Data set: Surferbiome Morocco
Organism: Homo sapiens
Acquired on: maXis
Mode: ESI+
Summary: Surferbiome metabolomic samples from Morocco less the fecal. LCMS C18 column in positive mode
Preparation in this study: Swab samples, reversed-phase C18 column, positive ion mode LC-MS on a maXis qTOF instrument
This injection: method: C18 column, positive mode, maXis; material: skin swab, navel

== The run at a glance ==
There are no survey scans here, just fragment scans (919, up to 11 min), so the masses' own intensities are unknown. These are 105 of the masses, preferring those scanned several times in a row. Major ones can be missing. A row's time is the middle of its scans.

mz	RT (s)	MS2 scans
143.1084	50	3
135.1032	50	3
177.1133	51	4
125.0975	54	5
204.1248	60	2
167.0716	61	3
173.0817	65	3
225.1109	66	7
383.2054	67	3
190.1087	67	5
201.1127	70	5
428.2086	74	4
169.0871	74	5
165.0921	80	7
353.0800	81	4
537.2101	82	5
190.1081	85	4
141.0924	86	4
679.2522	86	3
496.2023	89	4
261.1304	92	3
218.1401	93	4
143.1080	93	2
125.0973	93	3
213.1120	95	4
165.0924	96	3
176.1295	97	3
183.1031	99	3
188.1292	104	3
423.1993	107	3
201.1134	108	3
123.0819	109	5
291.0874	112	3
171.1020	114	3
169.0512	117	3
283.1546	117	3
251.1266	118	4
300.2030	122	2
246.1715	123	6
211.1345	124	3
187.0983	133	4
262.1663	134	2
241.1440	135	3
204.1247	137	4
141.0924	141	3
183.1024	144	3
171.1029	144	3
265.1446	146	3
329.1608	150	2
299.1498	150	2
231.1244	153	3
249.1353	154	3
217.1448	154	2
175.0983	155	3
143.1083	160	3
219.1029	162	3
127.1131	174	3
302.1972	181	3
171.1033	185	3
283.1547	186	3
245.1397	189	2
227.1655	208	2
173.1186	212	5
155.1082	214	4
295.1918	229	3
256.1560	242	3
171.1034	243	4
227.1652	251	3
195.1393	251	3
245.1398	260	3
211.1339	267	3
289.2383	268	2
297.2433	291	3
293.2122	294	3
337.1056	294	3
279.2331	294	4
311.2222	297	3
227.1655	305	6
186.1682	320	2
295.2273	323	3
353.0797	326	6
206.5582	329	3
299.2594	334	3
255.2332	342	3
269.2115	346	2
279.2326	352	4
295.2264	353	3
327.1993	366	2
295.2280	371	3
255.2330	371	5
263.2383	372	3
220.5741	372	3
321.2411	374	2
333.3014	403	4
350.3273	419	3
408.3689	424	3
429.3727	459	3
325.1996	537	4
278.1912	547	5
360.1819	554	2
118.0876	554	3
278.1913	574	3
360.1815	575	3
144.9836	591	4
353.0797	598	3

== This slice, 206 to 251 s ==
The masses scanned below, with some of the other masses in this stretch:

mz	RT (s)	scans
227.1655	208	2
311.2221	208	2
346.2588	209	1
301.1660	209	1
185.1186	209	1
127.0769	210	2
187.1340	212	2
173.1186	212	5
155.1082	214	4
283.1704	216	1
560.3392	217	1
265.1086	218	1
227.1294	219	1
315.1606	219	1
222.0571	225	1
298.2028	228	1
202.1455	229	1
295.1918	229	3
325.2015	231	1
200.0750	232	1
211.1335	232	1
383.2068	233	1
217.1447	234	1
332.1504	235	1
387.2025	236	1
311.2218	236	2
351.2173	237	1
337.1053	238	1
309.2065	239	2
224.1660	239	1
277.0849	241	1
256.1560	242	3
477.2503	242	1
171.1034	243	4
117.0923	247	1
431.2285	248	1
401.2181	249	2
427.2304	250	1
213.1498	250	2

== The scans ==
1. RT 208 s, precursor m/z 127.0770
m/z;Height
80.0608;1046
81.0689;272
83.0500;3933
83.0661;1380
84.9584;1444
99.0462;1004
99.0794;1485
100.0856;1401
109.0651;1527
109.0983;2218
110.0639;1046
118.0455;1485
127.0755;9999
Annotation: Ion formula C7H11O2+; adduct and structure open. A better scan would help confirm this.

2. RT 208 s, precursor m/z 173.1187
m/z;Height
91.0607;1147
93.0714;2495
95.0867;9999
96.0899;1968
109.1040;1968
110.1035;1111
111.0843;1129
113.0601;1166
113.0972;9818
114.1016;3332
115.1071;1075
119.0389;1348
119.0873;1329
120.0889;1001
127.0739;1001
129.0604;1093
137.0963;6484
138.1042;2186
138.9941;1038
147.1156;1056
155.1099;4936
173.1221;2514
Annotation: C9H17O3+; most likely C9H16O3 as [M+H]+. No structure assigned. A better scan would help confirm this. (p = 0.76)

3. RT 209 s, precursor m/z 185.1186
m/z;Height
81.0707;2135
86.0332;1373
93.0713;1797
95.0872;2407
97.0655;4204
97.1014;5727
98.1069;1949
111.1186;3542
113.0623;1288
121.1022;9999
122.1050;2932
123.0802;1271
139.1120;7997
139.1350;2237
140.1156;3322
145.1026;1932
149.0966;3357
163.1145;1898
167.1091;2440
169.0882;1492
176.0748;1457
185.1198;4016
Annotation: Fragment formulas: 139.1120 C9H15O+, 121.1022 C9H13+, 97.1014 C7H13+. Ion formula C10H17O3+; adduct and structure open. (p = 0.99)

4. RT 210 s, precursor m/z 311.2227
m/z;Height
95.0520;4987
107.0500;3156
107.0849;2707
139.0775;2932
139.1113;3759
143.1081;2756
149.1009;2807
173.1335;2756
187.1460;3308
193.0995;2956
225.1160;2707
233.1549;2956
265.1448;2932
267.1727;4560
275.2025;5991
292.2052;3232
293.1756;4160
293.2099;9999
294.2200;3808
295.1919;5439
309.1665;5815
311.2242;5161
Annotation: Best ion formula, uncertain: C18H31O4+. A better scan would help confirm this. (p = 0.76)

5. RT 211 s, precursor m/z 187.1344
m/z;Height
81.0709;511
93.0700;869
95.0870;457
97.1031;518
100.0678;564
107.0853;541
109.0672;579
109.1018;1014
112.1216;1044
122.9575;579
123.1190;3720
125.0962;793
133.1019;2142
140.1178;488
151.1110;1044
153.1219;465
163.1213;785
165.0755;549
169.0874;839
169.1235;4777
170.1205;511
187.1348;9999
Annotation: Peaks explained: 169.1235 C10H17O2+, 133.1019 C10H13+, 125.0962 C8H13O+, 123.1190 C9H15+, 109.1018 C8H13+, 93.0700 C7H9+. C10H19O3+; most likely C10H18O3 as [M+H]+. No structure assigned. (p = 0.78).
Structure candidates for C10H18O3 [M+H]+, most likely first:
  5-hydroxy-4,4-dimethyl-6-propan-2-yloxan-2-one, CC(C)C1OC(=O)CC(C)(C)C1O (0.13)
  5-[(2S)-butan-2-yl]-3-[(1S)-1-hydroxyethyl]oxolan-2-one, CCC(C)C1CC(C(C)O)C(=O)O1 (0.05)
  3-butyl-6-hydroxyoxepan-2-one, CCCCC1CCC(O)COC1=O (0.05)
  other (0.77)

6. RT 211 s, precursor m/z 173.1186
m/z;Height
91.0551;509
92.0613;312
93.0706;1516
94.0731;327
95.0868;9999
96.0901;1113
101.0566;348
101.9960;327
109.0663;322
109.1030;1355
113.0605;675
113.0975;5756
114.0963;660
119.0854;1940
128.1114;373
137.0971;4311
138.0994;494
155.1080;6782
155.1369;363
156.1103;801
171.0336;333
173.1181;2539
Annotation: Assigned product ions: 155.1080 C9H15O2+, 137.0971 C9H13O+, 119.0854 C9H11+, 113.0975 C7H13O+, 95.0868 C7H11+, 93.0706 C7H9+. Ion formula C9H17O3+; adduct and structure open. (p = 0.92)

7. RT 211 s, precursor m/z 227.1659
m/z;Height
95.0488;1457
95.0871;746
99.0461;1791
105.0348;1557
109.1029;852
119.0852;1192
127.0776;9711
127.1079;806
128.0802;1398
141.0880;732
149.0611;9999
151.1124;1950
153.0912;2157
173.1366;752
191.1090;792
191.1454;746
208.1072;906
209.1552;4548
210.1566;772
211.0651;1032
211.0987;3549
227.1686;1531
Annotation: Assigned ions: 209.1552 C13H21O2+, 127.0776 C7H11O2+. C13H23O3+; most likely C13H22O3 as [M+H]+. No structure assigned. (p = 0.83)

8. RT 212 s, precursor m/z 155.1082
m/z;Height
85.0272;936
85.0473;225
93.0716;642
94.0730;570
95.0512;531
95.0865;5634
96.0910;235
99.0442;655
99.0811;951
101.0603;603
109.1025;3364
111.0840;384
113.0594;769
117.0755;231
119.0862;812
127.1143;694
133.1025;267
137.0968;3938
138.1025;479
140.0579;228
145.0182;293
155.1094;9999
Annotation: Elutes with scan 2, and together they fit one molecule, C9H16O3, as [M+H]+ there and [M+H-H2O]+ here. The ion is then C9H15O2+.

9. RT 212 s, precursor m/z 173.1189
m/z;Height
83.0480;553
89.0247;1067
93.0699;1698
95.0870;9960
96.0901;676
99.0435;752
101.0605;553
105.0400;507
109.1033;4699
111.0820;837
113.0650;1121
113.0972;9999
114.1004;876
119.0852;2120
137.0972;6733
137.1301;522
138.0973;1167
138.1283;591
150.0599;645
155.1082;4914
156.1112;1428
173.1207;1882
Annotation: Assigned product ions: 137.0972 C9H13O+, 113.0972 C7H13O+, 95.0870 C7H11+. Ion formula C9H17O3+; adduct and structure open. (p = 1.00)

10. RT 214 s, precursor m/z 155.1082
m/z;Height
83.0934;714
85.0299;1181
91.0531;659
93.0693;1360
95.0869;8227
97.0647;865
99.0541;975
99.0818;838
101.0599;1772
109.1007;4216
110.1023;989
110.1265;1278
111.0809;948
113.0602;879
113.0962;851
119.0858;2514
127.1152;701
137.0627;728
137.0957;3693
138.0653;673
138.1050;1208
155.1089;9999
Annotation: Elutes with scan 2, and the two masses fit one molecule, C9H16O3, as [M+H]+ there and [M+H-H2O]+ here. That would make the ion C9H15O2+.

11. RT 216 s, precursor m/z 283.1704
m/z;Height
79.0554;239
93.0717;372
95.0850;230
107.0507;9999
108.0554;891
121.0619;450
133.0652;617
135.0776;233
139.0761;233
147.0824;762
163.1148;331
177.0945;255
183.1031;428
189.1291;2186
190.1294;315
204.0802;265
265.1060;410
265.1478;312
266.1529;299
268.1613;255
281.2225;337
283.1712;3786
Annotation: Fragment formulas: 189.1291 C13H17O+, 147.0824 C10H11O+, 107.0507 C7H7O+. Ion formula C19H23O2+; adduct and structure open. (p = 1.00).
Structure candidates for C19H24O3 [M+H-H2O]+, most likely first:
  Centrolobol, Oc1ccc(CCCCC(O)CCc2ccc(O)cc2)cc1 (0.10)
  other (0.90)

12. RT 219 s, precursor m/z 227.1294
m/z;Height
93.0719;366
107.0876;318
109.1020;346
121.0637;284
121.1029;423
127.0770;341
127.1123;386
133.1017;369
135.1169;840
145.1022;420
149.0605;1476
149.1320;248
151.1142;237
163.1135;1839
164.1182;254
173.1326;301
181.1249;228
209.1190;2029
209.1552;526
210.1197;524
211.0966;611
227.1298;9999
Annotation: C12H19O4+; most likely C12H18O4 as [M+H]+. No structure assigned. (p = 0.88)

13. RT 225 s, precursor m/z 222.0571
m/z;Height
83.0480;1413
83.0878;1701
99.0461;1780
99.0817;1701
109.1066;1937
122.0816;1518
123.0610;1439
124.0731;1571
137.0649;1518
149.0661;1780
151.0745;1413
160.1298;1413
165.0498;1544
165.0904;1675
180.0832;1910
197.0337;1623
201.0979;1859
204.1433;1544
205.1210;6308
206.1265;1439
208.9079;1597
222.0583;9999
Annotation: Ion formula C9H13NNaO2S+; adduct and structure open. Another ion of the same compound would help confirm this. Much of the strong signal is not assigned to this ion.

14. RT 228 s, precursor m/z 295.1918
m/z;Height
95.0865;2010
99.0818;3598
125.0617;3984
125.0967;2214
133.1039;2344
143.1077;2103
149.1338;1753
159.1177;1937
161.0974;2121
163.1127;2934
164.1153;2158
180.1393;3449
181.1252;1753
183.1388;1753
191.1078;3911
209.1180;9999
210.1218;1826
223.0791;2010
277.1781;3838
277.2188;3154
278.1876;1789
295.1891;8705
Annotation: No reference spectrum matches. Ranked ion formulas (unconfirmed): C17H27O4+, score 0.84. If right, neutral C17H26O4, [M+H]+. If C17H27O4+: assigned ions: 209.1180 C12H17O3+, 191.1078 C12H15O2+, 125.0617 C7H9O2+, 99.0818 C6H11O+. Neutral losses: C6H10O4 to 149.1338.

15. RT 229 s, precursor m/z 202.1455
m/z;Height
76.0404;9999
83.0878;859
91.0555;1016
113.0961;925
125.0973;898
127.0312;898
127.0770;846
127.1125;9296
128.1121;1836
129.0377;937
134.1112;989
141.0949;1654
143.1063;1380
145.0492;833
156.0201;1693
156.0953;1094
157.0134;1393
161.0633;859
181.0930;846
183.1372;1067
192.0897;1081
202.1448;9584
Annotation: Assigned product ions: 143.1063 C8H15O2+, 127.1125 C8H15O+, 76.0404 C2H6NO2+. C10H20NO3+; most likely C10H19NO3 as [M+H]+. No structure assigned. (p = 0.90). Class: Carboxylic acids and derivatives.
Structure candidates for C10H19NO3 [M+H]+, most likely first:
  Capryloylglycine, CCCCCCCC(=O)NCC(=O)O (0.32)
  other (0.68)

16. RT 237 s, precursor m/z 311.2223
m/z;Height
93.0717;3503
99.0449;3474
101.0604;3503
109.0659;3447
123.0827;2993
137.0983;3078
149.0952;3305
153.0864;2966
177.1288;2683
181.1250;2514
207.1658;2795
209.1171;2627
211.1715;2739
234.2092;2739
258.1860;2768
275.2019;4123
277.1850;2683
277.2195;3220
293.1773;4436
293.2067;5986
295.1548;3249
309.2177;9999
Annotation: Best ion formula, uncertain: C18H31O4+. A better scan would help confirm this. Much of the strong signal is not assigned to this ion.

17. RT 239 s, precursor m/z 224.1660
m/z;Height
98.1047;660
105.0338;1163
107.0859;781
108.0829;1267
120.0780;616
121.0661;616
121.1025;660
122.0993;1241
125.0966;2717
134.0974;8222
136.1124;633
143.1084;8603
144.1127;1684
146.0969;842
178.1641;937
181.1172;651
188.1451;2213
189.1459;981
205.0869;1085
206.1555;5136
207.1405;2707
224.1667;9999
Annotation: Peaks explained: 206.1555 C13H20NO+, 143.1084 C8H15O2+, 134.0974 C9H12N+, 125.0966 C8H13O+. C13H22NO2+; most likely C13H21NO2 as [M+H]+. No structure assigned. (p = 0.92)

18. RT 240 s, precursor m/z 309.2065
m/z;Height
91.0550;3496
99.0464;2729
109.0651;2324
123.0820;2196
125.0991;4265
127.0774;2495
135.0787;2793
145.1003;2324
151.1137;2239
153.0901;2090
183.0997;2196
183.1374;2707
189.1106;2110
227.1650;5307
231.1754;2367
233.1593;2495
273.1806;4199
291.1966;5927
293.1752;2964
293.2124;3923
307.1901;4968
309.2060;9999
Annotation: Assigned ions: 291.1966 C18H27O3+, 227.1650 C13H23O3+, 91.0550 C7H7+. Best ion formula, uncertain: C18H29O4+.

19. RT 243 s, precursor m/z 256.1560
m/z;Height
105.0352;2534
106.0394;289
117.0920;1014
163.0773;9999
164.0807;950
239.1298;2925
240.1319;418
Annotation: Fragment formulas: 239.1298 C13H19O4+, 163.0773 C10H11O2+, 117.0920 C6H13O2+, 105.0352 C7H5O+. C13H22NO4+; most likely C13H18O4 as [M+NH4]+. No structure assigned. (p = 0.97). Class: Benzene and substituted derivatives.
Structure candidates for C13H18O4 [M+NH4]+, most likely first:
  1-(2-hydroxypropoxy)propan-2-yl benzoate, CC(O)COCC(C)OC(=O)c1ccccc1 (0.28)
  1-(1-hydroxypropan-2-yloxy)propan-2-yl benzoate, CC(CO)OCC(C)OC(=O)c1ccccc1 (0.09)
  2-(2-hydroxypropoxy)propyl benzoate, CC(O)COC(C)COC(=O)c1ccccc1 (0.07)
  2-(1-hydroxypropan-2-yloxy)propyl benzoate, CC(CO)OC(C)COC(=O)c1ccccc1 (0.03)
  other (0.53)

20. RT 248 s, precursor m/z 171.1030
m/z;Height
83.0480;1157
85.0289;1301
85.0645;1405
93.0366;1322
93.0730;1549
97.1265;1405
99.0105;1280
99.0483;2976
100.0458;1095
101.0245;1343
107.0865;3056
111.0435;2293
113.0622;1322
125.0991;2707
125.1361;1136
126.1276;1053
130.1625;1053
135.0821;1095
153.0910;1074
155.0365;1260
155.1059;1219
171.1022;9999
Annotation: Peaks explained: 111.0435 C6H7O2+, 107.0865 C8H11+, 101.0245 C4H5O3+, 85.0645 C5H9O+. Best ion formula, uncertain: C9H15O3+.

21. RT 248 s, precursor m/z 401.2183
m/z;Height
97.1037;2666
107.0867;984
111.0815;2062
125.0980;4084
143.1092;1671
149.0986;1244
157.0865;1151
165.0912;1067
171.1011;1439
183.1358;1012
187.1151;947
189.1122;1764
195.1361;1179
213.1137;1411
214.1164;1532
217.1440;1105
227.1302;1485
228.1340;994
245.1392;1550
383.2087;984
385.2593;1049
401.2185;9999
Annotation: Best ion formula, uncertain: C20H33O8+. Another ion of the same compound would help confirm this. (p = 0.68)

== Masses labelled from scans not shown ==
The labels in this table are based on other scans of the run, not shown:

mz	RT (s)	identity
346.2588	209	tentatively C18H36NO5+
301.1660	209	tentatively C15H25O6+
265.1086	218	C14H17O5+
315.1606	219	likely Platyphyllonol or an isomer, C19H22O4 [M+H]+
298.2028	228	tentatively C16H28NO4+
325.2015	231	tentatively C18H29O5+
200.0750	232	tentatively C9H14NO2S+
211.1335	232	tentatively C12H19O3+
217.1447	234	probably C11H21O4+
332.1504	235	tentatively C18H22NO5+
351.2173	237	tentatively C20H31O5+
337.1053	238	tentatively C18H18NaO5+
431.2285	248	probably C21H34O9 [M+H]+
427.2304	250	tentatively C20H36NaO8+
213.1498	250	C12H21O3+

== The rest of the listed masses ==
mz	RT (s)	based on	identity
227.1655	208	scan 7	probably C13H22O3 [M+H]+
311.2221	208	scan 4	tentatively C18H31O4+
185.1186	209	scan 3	C10H17O3+
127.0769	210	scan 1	probably C7H11O2+
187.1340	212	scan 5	probably C10H18O3 [M+H]+
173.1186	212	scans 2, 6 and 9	probably C9H16O3 [M+H]+
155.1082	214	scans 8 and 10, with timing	probably [M+H-H2O]+ of the molecule that gives 173.1186 (C9H16O3)
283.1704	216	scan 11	C19H23O2+
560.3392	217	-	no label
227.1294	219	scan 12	probably C12H18O4 [M+H]+
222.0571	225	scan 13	probably C9H13NNaO2S+ (the spectrum may be mixed)
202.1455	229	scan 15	probably C10H19NO3 [M+H]+
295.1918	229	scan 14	no label
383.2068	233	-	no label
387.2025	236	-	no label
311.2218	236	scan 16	tentatively C18H31O4+ (the spectrum may be mixed)
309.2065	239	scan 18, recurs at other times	tentatively C18H29O4+ (perhaps background, or a peak's tail)
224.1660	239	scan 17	probably C13H21NO2 [M+H]+
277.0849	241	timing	probably [M+K]+ of the molecule that gives 256.1560 (C13H18O4)
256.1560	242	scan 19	probably C13H18O4 [M+NH4]+
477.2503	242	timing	probably [2M+H]+ of the molecule that gives 256.1560 (C13H18O4)
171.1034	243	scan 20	tentatively C9H15O3+
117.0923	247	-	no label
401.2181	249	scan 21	tentatively C20H33O8+

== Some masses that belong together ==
- At 212 s, 2 masses probably come from one molecule, C9H16O3: 173.1186 [M+H]+ and 155.1082 [M+H-H2O]+.
- At 242 s, 3 masses probably come from one molecule, C13H18O4: 256.1560 [M+NH4]+, 277.0849 [M+K]+ and 477.2503 [2M+H]+.